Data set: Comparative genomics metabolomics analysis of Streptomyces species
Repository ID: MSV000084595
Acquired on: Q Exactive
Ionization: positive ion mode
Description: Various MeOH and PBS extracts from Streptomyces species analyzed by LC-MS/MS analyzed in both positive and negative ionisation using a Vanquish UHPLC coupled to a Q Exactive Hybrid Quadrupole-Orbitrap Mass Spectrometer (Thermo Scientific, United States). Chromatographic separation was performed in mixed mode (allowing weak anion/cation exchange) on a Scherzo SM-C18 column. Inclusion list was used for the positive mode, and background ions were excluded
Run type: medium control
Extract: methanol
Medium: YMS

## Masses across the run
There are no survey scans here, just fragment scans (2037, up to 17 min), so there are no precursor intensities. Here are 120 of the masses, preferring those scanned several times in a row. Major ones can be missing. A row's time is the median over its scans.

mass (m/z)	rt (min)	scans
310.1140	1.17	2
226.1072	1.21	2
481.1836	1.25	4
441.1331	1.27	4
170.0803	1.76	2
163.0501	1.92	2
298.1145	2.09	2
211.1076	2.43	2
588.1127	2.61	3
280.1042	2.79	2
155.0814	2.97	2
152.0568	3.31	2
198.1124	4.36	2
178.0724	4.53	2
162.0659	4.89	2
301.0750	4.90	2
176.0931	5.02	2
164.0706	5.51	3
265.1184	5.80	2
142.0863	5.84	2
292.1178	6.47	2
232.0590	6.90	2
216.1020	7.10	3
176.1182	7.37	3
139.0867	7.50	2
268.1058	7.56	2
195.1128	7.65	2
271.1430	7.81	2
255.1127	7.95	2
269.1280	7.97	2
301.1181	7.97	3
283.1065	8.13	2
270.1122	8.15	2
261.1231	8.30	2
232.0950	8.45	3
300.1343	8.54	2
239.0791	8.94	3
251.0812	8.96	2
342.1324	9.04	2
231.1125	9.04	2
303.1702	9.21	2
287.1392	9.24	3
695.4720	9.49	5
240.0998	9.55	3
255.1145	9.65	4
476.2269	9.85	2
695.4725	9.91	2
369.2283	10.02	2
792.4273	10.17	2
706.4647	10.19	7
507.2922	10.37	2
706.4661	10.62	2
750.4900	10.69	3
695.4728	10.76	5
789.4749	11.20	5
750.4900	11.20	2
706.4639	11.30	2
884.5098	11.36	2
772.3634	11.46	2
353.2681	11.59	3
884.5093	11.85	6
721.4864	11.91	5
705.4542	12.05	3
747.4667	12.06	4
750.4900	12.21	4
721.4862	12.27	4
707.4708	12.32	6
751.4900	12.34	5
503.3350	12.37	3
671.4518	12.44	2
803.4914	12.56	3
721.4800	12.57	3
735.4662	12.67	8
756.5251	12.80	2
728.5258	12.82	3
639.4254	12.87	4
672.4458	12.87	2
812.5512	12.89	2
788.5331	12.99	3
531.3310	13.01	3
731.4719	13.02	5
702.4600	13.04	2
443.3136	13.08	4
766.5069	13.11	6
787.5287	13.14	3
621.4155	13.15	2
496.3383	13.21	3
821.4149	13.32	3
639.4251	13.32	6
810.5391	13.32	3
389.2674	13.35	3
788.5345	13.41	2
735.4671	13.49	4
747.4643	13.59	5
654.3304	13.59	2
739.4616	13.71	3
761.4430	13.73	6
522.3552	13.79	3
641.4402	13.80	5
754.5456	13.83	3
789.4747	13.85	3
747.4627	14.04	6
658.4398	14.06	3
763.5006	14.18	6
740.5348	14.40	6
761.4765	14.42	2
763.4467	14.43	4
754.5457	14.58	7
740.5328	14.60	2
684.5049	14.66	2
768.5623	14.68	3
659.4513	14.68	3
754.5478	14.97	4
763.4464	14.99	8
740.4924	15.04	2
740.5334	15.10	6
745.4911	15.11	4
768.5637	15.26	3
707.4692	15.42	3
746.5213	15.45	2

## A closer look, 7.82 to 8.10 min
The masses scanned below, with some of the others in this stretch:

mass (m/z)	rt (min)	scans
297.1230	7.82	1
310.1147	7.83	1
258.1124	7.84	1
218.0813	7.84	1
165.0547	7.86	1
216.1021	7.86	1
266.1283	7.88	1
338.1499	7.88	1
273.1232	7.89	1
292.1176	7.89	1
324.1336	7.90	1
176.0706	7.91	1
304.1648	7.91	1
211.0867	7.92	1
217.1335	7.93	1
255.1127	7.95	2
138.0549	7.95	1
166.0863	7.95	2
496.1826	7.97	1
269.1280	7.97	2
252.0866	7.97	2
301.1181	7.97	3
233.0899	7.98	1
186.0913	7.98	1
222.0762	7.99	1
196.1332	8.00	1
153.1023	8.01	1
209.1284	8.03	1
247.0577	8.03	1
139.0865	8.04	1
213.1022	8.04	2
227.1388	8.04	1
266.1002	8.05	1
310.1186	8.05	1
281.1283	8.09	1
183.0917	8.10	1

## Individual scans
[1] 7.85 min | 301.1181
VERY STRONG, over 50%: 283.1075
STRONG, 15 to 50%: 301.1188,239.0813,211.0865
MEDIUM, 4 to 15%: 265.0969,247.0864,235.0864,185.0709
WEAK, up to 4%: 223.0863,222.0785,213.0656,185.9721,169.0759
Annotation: Tentatively 3,4,5-trihydroxy-1-(9H-pyrido[3,4-b]indol-1-yl)pentan-1-one, O=C(CC(O)C(O)CO)c1nccc2c1[nH]c1ccccc12 (C16H16N2O4, [M+H]+). (p = 0.64). Likely class: Harmala alkaloids.
Ranked candidates for C16H16N2O4 [M+H]+: 3,4,5-trihydroxy-1-(9H-pyrido[3,4-b]indol-1-yl)pentan-1-one, O=C(CC(O)C(O)CO)c1nccc2c1[nH]c1ccccc12, p=0.64; 3,4,5-trihydroxy-2-(9H-pyrido[3,4-b]indol-1-yl)pentanal, O=CC(c1nccc2c1[nH]c1ccccc12)C(O)C(O)CO, p=0.03; none of these, p=0.33
Peaks: m/z 185.0709 C11H9N2O+; m/z 211.0865 C13H11N2O+ (C3H6O3 lost); m/z 235.0864 C15H11N2O+; m/z 239.0813 C14H11N2O2+ (C2H6O2 lost); m/z 247.0864 C16H11N2O+ (3 H2O lost); m/z 265.0969 C16H13N2O2+ (2 H2O lost); m/z 283.1075 C16H15N2O3+ (H2O lost); m/z 301.1188 precursor

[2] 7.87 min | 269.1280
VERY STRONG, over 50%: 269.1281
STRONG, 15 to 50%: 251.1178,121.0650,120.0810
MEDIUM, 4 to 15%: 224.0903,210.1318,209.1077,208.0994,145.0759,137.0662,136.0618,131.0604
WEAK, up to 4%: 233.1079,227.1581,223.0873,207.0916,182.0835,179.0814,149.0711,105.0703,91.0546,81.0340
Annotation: Best formula C16H16N2O2 as [M+H]+; not identified further.
Peaks: m/z 81.0340 C5H5O+; m/z 91.0546 C7H7+; m/z 105.0703 C8H9+; m/z 120.0810 C8H10N+; m/z 121.0650 C8H9O+; m/z 131.0604 C8H7N2+; m/z 145.0759 C9H9N2+; m/z 149.0711 C8H9N2O+; m/z 179.0814 C9H11N2O2+ (C7H6 lost); m/z 207.0916 C14H11N2+ (C2H6O2 lost); m/z 209.1077 C14H13N2+ (C2H4O2 lost); m/z 223.0873 C14H11N2O+ (C2H6O lost); m/z 233.1079 C16H13N2+ (2 H2O lost); m/z 251.1178 C16H15N2O+ (H2O lost); m/z 269.1281 precursor

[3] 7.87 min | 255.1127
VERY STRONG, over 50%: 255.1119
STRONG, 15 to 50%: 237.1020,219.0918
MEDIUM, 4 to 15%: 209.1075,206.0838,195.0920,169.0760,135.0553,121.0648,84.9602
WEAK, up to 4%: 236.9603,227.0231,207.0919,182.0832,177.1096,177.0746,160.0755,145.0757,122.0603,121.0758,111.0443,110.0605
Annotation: Ion formula C15H15N2O2+; adduct and structure open. (p = 0.99).
Peaks: m/z 110.0605 C6H8NO+; m/z 111.0443 C6H7O2+; m/z 121.0648 C8H9O+; m/z 121.0758 C7H9N2+; m/z 122.0603 C7H8NO+; m/z 135.0553 C7H7N2O+; m/z 145.0757 C9H9N2+; m/z 160.0755 C10H10NO+ (C5H5NO lost); m/z 169.0760 C11H9N2+ (C4H6O2 lost); m/z 182.0832 C12H10N2+•; m/z 195.0920 C13H11N2+ (C2H4O2 lost); m/z 206.0838 C14H10N2+•; m/z 207.0919 C14H11N2+ (CH4O2 lost); m/z 209.1075 C14H13N2+ (CH2O2 lost); m/z 219.0918 C15H11N2+ (2 H2O lost); m/z 237.1020 C15H13N2O+ (H2O lost); m/z 255.1119 precursor

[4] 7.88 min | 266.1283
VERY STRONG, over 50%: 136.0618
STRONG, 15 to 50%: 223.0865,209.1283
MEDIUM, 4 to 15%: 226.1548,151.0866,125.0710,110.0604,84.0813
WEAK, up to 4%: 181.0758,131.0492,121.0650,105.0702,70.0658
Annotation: By mass alone: 151.0866 C8H11N2O+, 125.0710 C6H9N2O+.

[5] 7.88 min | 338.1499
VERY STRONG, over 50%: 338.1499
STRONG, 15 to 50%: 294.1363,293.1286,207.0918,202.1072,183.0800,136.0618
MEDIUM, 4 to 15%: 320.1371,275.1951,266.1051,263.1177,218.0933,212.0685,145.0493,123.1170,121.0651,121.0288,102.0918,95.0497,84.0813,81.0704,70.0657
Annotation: Tentative composition C19H20N3O3+. (p = 0.55).
Peaks: m/z 70.0657 C4H8N+; m/z 81.0704 C6H9+; m/z 84.0813 C5H10N+; m/z 95.0497 C6H7O+; m/z 102.0918 C5H12NO+; m/z 121.0288 C7H5O2+; m/z 121.0651 C8H9O+; m/z 123.1170 C9H15+; m/z 183.0800 C13H11O+; m/z 207.0918 C14H11N2+; m/z 218.0933 C11H12N3O2+; m/z 263.1177 C17H15N2O+ (C2H5NO2 lost); m/z 266.1051 C16H14N2O2+•; m/z 293.1286 C18H17N2O2+ (CH3NO lost); m/z 294.1363 C18H18N2O2+•; m/z 338.1499 precursor

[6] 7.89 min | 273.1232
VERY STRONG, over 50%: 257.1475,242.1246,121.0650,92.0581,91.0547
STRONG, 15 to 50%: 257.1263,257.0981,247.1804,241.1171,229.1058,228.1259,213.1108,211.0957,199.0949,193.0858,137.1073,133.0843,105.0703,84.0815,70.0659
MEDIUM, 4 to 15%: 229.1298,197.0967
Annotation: C15H17N2O3+; most likely C15H16N2O3 as [M+H]+. No structure assigned. (p = 0.84).
Peaks: m/z 70.0659 C4H8N+; m/z 84.0815 C5H10N+; m/z 91.0547 C7H7+; m/z 105.0703 C8H9+; m/z 121.0650 C8H9O+; m/z 137.1073 C8H13N2+; m/z 193.0858 C11H13O3+ (C4H4N2 lost); m/z 197.0967 C14H13O+ (CH4N2O2 lost); m/z 228.1259 C14H16N2O+•

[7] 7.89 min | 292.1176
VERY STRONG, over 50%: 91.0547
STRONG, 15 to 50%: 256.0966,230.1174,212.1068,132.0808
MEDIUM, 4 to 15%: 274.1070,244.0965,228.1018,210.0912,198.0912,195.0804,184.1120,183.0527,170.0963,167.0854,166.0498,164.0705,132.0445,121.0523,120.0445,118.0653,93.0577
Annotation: C15H18NO5+; most likely C15H17NO5 as [M+H]+. No structure assigned. (p = 0.95).
Peaks: m/z 91.0547 C7H7+; m/z 118.0653 C8H8N+; m/z 120.0445 C7H6NO+; m/z 132.0445 C8H6NO+; m/z 132.0808 C9H10N+; m/z 164.0705 C9H10NO2+; m/z 166.0498 C8H8NO3+; m/z 167.0854 C13H11+; m/z 170.0963 C12H12N+; m/z 184.1120 C13H14N+; m/z 195.0804 C14H11O+; m/z 198.0912 C13H12NO+ (C2H6O4 lost); m/z 210.0912 C14H12NO+; m/z 212.1068 C14H14NO+ (CH4O4 lost); m/z 228.1018 C14H14NO2+ (CH2O2 + H2O lost); m/z 230.1174 C14H16NO2+ (CH2O3 lost); m/z 244.0965 C14H14NO3+ (CH4O2 lost); m/z 256.0966 C15H14NO3+ (2 H2O lost); m/z 274.1070 C15H16NO4+ (H2O lost)

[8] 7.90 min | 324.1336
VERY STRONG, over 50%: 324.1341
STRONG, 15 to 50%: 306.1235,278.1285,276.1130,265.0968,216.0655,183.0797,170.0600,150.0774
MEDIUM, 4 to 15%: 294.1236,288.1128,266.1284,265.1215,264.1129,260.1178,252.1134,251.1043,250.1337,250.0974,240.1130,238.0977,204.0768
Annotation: Mass differences fit H2O to 306.1235, 2 H2O to 288.1128, CH2O2 to 278.1285, CH2O2 + H2O to 260.1178. By mass alone: 150.0774 C6H8N5+.

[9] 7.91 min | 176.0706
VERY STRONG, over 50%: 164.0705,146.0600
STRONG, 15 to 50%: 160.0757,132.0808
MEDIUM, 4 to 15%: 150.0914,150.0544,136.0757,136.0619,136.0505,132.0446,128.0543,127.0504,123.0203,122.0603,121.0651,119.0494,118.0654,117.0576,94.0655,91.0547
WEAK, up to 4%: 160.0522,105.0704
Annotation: Ion formula C10H10NO2+; adduct and structure open. (p = 0.99).
Peaks: m/z 91.0547 C7H7+ (C3H3NO2 lost); m/z 94.0655 C6H8N+ (C4H2O2 lost); m/z 118.0654 C8H8N+ (C2H2O2 lost); m/z 119.0494 C8H7O+ (C2H3NO lost); m/z 121.0651 C8H9O+ (C2HNO lost); m/z 122.0603 C7H8NO+ (C3H2O lost); m/z 132.0446 C8H6NO+ (C2H4O lost); m/z 132.0808 C9H10N+ (CO2 lost); m/z 146.0600 C9H8NO+ (CH2O lost); m/z 150.0544 C8H8NO2+ (C2H2 lost)

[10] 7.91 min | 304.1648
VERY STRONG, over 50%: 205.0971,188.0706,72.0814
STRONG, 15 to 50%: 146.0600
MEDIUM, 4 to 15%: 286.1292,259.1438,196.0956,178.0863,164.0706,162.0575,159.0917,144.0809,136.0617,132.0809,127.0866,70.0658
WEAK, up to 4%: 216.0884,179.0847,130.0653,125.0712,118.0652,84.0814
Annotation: C16H21N3O3, [M+H]+: Val-trp or an isomer (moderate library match). CC(C)C(N)C(=O)NC(Cc1c[nH]c2ccccc12)C(=O)O. Belongs to Carboxylic acids and derivatives.
Peaks: m/z 70.0658 C4H8N+; m/z 72.0814 C4H10N+; m/z 84.0814 C5H10N+; m/z 127.0866 C6H11N2O+; m/z 130.0653 C9H8N+; m/z 132.0809 C9H10N+; m/z 144.0809 C10H10N+; m/z 146.0600 C9H8NO+; m/z 159.0917 C10H11N2+; m/z 188.0706 C11H10NO2+; m/z 205.0971 C11H13N2O2+ (C5H9NO lost)

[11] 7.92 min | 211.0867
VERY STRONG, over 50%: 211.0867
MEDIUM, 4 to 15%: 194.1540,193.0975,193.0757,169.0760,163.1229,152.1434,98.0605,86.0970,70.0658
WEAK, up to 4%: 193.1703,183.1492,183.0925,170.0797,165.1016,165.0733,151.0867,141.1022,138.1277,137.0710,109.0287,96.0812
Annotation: C13H11N2O+; most likely C13H10N2O as [M+H]+. No structure assigned.

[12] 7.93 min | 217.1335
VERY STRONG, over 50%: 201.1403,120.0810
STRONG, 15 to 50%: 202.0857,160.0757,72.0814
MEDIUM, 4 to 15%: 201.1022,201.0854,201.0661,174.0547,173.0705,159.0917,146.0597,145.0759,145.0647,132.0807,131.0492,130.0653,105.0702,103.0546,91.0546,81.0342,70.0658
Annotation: C13H17N2O+; most likely C13H16N2O as [M+H]+. No structure assigned. (p = 0.75).
Peaks: m/z 70.0658 C4H8N+; m/z 72.0814 C4H10N+; m/z 81.0342 C5H5O+; m/z 91.0546 C7H7+; m/z 103.0546 C8H7+; m/z 105.0702 C8H9+; m/z 120.0810 C8H10N+ (C5H7NO lost); m/z 130.0653 C9H8N+ (C4H9NO lost); m/z 131.0492 C9H7O+ (C4H10N2 lost); m/z 132.0807 C9H10N+ (C4H7NO lost); m/z 145.0647 C10H9O+ (C3H8N2 lost); m/z 145.0759 C9H9N2+ (C4H8O lost); m/z 146.0597 C9H8NO+ (C4H9N lost); m/z 159.0917 C10H11N2+ (C3H6O lost); m/z 160.0757 C10H10NO+ (C3H7N lost); m/z 173.0705 C10H9N2O+ (C3H8 lost); m/z 201.1022 C12H13N2O+ (CH4 lost)

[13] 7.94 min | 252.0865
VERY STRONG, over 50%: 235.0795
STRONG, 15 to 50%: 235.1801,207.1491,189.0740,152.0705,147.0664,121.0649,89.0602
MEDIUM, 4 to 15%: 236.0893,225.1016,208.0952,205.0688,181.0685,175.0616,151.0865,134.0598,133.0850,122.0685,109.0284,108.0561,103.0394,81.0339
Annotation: Tentative composition C12H14NO5+. A better scan would help confirm this.

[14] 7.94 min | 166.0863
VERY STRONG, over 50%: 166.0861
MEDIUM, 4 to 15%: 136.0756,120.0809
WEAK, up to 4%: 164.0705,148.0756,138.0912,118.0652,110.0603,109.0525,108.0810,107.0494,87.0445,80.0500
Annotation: Ion formula C9H12NO2+; adduct and structure open. (p = 0.99).
Peaks: m/z 80.0500 C5H6N+ (C4H6O2 lost); m/z 87.0445 C4H7O2+ (C5H5N lost); m/z 107.0494 C7H7O+ (C2H5NO lost); m/z 108.0810 C7H10N+ (C2H2O2 lost); m/z 109.0525 C6H7NO+•; m/z 110.0603 C6H8NO+ (C3H4O lost); m/z 118.0652 C8H8N+ (CH4O2 lost); m/z 120.0809 C8H10N+ (CH2O2 lost); m/z 136.0756 C8H10NO+ (CH2O lost); m/z 138.0912 C8H12NO+ (CO lost); m/z 148.0756 C9H10NO+ (H2O lost); m/z 166.0861 precursor

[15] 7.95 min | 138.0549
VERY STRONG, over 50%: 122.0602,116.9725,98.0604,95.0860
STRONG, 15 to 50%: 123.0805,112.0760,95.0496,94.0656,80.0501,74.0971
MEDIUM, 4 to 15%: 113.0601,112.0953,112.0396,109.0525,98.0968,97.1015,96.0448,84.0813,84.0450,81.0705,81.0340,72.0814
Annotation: Ion formula C7H8NO2+; adduct and structure open.

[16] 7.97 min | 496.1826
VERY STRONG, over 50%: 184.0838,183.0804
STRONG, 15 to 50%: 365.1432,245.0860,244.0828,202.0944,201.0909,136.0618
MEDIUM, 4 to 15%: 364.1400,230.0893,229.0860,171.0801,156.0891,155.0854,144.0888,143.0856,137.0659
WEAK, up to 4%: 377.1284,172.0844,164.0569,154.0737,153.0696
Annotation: Mass differences fit C5H8O4 to 364.1400. By mass alone: 155.0854 C12H11+, 143.0856 C11H11+, 136.0618 C5H6N5+.

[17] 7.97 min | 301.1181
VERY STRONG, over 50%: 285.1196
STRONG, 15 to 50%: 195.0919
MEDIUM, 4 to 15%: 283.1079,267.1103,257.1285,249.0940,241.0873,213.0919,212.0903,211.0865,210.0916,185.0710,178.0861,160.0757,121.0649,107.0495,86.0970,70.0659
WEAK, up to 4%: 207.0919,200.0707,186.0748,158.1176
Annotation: Tentative composition C16H17N2O4+. Some main peaks are unassigned, so the spectrum may be mixed.

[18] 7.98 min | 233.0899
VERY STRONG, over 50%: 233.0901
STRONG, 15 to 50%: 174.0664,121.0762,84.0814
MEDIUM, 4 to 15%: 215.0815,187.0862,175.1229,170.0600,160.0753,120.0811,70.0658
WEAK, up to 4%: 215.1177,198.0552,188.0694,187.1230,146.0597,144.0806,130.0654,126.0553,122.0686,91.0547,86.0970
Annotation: Mass differences fit CH3NO to 188.0694. By mass alone: 126.0553 C6H8NO2+, 121.0762 C7H9N2+, 120.0811 C8H10N+, 91.0547 C7H7+, 86.0970 C5H12N+, 84.0814 C5H10N+.

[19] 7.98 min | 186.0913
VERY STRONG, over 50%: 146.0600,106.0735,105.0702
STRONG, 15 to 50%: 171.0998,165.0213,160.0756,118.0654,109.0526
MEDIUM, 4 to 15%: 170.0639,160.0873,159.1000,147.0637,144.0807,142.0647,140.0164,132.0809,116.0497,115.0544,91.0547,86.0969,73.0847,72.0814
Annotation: C12H12NO+; most likely C12H11NO as [M+H]+. No structure assigned. (p = 0.97).
Peaks: m/z 91.0547 C7H7+ (C5H5NO lost); m/z 105.0702 C8H9+ (C4H3NO lost); m/z 109.0526 C6H7NO+•; m/z 115.0544 C9H7+ (C3H5NO lost); m/z 116.0497 C8H6N+ (C4H6O lost); m/z 118.0654 C8H8N+ (C4H4O lost); m/z 132.0809 C9H10N+ (C3H2O lost); m/z 142.0647 C10H8N+ (C2H4O lost); m/z 144.0807 C10H10N+ (C2H2O lost); m/z 146.0600 C9H8NO+ (C3H4 lost); m/z 160.0756 C10H10NO+ (C2H2 lost)

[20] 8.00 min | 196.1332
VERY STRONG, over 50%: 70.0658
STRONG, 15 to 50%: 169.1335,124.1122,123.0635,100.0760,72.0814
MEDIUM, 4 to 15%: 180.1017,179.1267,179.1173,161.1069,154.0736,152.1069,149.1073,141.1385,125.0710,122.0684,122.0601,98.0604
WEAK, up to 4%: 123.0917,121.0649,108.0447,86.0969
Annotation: Ion formula C11H18NO2+; adduct and structure open. (p = 0.94).
Peaks: m/z 70.0658 C4H8N+; m/z 72.0814 C4H10N+; m/z 98.0604 C5H8NO+ (C6H10O lost); m/z 100.0760 C5H10NO+ (C6H8O lost); m/z 122.0601 C7H8NO+ (C4H10O lost); m/z 124.1122 C8H14N+ (C3H4O2 lost); m/z 152.1069 C9H14NO+ (C2H4O lost); m/z 180.1017 C10H14NO2+ (CH4 lost)

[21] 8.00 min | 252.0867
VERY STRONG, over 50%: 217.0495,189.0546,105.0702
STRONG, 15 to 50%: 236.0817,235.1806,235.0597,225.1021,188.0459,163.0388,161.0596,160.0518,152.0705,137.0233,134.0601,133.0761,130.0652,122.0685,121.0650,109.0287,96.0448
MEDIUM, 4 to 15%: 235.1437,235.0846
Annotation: Tentative composition C12H14NO5+. (p = 0.85).
Peaks: m/z 96.0448 C5H6NO+; m/z 105.0702 C8H9+; m/z 109.0287 C6H5O2+; m/z 121.0650 C8H9O+; m/z 130.0652 C9H8N+; m/z 134.0601 C8H8NO+; m/z 137.0233 C7H5O3+; m/z 152.0705 C8H10NO2+; m/z 160.0518 C10H8O2+•; m/z 161.0596 C10H9O2+ (C2H5NO3 lost); m/z 163.0388 C9H7O3+ (C3H7NO2 lost); m/z 189.0546 C11H9O3+ (CH5NO2 lost); m/z 217.0495 C12H9O4+ (H2O + NH3 lost); m/z 235.0597 C12H11O5+ (NH3 lost); m/z 235.0846 C12H13NO4+•

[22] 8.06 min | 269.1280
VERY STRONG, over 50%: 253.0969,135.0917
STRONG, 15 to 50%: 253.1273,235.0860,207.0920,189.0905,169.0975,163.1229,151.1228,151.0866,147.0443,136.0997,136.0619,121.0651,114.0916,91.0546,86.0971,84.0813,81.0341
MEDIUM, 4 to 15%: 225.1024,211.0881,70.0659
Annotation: Formula candidates: C16H17N2O2+, score 0.56. If C16H17N2O2+: assigned product ions: 253.0969 C15H13N2O2+, 225.1024 C14H13N2O+, 207.0920 C14H11N2+, 189.0905 C12H13O2+, 169.0975 C8H13N2O2+, 151.0866 C8H11N2O+, 147.0443 C9H7O2+, 135.0917 C8H11N2+, 121.0651 C8H9O+, 114.0916 C6H12NO+, 91.0546 C7H7+, 84.0813 C5H10N+, 81.0341 C5H5O+, 70.0659 C4H8N+.

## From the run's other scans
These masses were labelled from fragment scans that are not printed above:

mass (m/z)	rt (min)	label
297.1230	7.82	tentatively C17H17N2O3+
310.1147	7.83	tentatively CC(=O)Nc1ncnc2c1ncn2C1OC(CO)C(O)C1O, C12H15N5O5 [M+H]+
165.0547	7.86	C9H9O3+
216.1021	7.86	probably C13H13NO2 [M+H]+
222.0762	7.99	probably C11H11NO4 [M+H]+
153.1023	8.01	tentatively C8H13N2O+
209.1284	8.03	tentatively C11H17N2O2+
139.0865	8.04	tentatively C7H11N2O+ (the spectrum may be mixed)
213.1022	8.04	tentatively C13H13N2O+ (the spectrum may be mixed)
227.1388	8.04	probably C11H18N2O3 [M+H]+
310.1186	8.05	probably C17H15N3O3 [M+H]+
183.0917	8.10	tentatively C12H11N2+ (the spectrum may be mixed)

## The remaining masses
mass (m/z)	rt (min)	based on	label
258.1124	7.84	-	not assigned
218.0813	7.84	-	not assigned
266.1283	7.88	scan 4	not assigned
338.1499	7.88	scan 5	tentatively C19H20N3O3+
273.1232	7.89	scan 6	probably C15H16N2O3 [M+H]+
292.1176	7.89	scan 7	probably C15H17NO5 [M+H]+
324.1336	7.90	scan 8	not assigned
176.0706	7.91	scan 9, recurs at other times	C10H10NO2+ (perhaps background, or a peak's tail)
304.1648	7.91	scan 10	tentatively Val-trp or an isomer, C16H21N3O3 [M+H]+
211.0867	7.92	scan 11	probably C13H10N2O [M+H]+
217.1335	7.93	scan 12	probably C13H16N2O [M+H]+
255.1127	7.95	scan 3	C15H15N2O2+
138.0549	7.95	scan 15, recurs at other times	probably C7H8NO2+ (perhaps background, or a peak's tail)
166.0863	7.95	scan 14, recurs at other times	C9H12NO2+ (perhaps background, or a peak's tail)
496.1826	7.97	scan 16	not assigned
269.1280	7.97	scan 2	probably C16H16N2O2 [M+H]+
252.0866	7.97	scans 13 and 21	tentatively C12H14NO5+
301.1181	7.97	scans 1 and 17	tentatively 3,4,5-trihydroxy-1-(9H-pyrido[3,4-b]indol-1-yl)pentan-1-one, C16H16N2O4 [M+H]+
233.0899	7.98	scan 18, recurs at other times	not assigned (perhaps background, or a peak's tail)
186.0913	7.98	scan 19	probably C12H11NO [M+H]+
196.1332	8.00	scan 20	C11H18NO2+
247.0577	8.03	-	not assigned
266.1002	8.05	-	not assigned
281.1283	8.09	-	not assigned